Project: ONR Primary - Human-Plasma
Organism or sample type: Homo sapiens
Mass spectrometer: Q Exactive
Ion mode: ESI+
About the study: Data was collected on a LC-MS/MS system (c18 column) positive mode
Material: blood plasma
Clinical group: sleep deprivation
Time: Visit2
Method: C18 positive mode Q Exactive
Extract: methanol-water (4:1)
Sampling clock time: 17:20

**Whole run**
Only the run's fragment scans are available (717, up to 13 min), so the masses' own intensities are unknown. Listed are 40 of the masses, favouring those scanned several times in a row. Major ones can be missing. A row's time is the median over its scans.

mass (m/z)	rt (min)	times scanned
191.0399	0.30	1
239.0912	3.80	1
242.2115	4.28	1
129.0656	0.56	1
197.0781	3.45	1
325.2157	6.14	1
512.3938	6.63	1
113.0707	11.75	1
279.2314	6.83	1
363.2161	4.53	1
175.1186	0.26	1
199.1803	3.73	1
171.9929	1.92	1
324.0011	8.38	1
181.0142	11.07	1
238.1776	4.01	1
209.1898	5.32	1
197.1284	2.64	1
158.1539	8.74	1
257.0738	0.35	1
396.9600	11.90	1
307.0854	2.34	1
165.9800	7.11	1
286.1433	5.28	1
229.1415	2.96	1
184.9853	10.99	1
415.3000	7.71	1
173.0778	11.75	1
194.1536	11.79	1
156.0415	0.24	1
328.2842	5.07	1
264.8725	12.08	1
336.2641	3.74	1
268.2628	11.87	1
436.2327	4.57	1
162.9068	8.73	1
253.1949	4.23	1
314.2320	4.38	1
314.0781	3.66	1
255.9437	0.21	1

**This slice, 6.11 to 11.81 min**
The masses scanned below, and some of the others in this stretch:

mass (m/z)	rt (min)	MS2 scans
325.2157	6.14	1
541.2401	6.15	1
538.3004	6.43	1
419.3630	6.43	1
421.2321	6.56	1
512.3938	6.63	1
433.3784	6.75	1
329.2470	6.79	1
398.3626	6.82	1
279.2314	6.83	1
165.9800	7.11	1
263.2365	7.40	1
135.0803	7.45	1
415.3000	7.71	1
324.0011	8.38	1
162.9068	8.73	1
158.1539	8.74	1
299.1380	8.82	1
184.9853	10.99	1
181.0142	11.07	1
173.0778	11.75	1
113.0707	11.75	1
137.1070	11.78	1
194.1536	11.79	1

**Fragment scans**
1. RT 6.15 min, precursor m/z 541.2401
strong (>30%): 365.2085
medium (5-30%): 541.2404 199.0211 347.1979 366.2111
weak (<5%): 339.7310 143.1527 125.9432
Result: Likely formula C28H38O9 ([M+Na]+, ion C28H38NaO9+). (p = 0.97).
Assigned peaks:
- 541.2404: precursor
- 365.2085: C22H30NaO3+
- 347.1979: C22H28NaO2+
- 199.0211: C6H8NaO6+

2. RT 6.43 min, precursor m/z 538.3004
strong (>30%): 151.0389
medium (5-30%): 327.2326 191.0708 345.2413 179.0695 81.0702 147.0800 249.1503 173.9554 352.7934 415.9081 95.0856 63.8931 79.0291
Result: Likely formula C28H40O9 ([M+NH4]+, ion C28H44NO9+). (p = 0.95).
Assigned peaks:
- 345.2413: C22H33O3+
- 327.2326: C22H31O2+
- 191.0708: C11H11O3+
- 179.0695: C10H11O3+
- 151.0389: C8H7O3+
- 147.0800: C10H11O+
- 95.0856: C7H11+
- 81.0702: C6H9+

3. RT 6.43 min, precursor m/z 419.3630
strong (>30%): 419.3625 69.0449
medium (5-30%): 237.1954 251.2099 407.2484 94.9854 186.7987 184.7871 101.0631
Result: Best ion formula, uncertain: C26H47N2O2+. (p = 0.71).
Assigned peaks:
- 419.3625: precursor
- 237.1954: C14H25N2O+
- 69.0449: C3H5N2+

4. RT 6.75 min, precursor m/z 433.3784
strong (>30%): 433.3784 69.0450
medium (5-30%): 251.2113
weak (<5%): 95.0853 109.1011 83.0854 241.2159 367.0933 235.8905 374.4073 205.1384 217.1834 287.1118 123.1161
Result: Best ion formula, uncertain: C27H49N2O2+. (p = 0.71).
Assigned peaks:
- 433.3784: precursor
- 251.2113: C15H27N2O+
- 241.2159: C15H29O2+
- 123.1161: C9H15+
- 109.1011: C8H13+
- 95.0853: C7H11+
- 83.0854: C6H11+
- 69.0450: C3H5N2+

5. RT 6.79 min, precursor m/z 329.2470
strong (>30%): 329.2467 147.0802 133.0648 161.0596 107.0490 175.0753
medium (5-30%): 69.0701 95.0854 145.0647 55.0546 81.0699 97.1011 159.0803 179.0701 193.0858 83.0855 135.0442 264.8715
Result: Tentatively Ginkgolic acid, CCCCCCC=CCCCCCCCc1cccc(O)c1C(=O)O or a related isomer (C22H34O3, [M+H-H2O]+). (p = 0.55).
Assigned peaks:
- 329.2467: precursor
- 175.0753: C11H11O2+
- 161.0596: C10H9O2+
- 159.0803: C11H11O+
- 147.0802: C10H11O+
- 145.0647: C10H9O+
- 135.0442: C8H7O2+
- 133.0648: C9H9O+
- 107.0490: C7H7O+
- 97.1011: C7H13+
- 95.0854: C7H11+
- 83.0855: C6H11+
- 81.0699: C6H9+
- 69.0701: C5H9+
- 55.0546: C4H7+

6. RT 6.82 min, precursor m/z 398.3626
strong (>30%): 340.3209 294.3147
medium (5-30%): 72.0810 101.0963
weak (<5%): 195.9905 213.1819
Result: The ion is C24H48NO3+. (p = 0.96).
Assigned peaks:
- 340.3209: C21H42NO2+ (loss of C3H6O)
- 294.3147: C20H40N+
- 101.0963: C6H13O+
- 72.0810: C4H10N+

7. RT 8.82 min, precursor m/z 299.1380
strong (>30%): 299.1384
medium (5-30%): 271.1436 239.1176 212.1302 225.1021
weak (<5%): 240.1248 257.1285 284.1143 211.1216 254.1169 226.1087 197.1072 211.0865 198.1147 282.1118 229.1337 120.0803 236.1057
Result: Likely formula C17H18N2O3 ([M+H]+, ion C17H19N2O3+). (p = 0.79).
Assigned peaks:
- 299.1384: precursor
- 284.1143: C16H16N2O3+•
- 282.1118: C17H16NO3+ (loss of NH3)
- 271.1436: C16H19N2O2+ (loss of CO)
- 257.1285: C15H17N2O2+ (loss of C2H2O)
- 254.1169: C16H16NO2+ (loss of CH3NO)
- 240.1248: C15H16N2O+•
- 239.1176: C15H15N2O+ (loss of C2H4O2)
- 229.1337: C14H17N2O+ (loss of C3H2O2)
- 225.1021: C14H13N2O+ (loss of C3H6O2)
- 212.1302: C14H16N2+•
- 211.0865: C13H11N2O+ (loss of C4H8O2)
- 197.1072: C13H13N2+

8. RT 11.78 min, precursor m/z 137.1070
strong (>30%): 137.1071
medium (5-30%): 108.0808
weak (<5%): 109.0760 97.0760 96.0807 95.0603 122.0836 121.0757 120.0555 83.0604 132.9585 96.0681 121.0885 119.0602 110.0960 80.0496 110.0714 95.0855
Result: The ion is C8H13N2+. (p = 0.98).
Assigned peaks:
- 137.1071: precursor
- 122.0836: C7H10N2+•
- 121.0885: C8H11N+•
- 121.0757: C7H9N2+ (loss of CH4)
- 110.0960: C7H12N+ (loss of HCN)
- 109.0760: C6H9N2+ (loss of C2H4)
- 108.0808: C7H10N+ (loss of CH3N)
- 97.0760: C5H9N2+ (loss of C3H4)
- 96.0807: C6H10N+ (loss of C2H3N)
- 95.0855: C7H11+ (loss of CH2N2)
- 95.0603: C5H7N2+ (loss of C3H6)
- 83.0604: C4H7N2+ (loss of C4H6)
- 80.0496: C5H6N+ (loss of C3H7N)

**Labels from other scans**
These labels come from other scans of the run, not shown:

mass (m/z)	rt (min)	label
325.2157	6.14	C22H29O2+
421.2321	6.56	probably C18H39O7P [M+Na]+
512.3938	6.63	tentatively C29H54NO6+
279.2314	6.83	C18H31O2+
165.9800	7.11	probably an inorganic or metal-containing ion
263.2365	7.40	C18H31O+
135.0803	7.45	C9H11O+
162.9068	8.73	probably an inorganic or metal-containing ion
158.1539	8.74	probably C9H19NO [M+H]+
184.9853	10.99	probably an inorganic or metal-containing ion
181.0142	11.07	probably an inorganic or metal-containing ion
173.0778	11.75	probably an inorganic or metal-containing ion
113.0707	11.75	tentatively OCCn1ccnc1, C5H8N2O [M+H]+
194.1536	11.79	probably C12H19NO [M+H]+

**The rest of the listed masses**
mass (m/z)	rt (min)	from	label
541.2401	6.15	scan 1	probably C28H38O9 [M+Na]+
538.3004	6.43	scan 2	probably C28H40O9 [M+NH4]+
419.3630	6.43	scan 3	tentatively C26H47N2O2+
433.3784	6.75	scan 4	tentatively C27H49N2O2+
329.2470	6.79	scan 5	tentatively Ginkgolic acid or an isomer, C22H34O3 [M+H-H2O]+
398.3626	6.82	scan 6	C24H48NO3+
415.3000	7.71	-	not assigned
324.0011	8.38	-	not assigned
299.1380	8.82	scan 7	probably C17H18N2O3 [M+H]+
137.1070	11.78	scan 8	C8H13N2+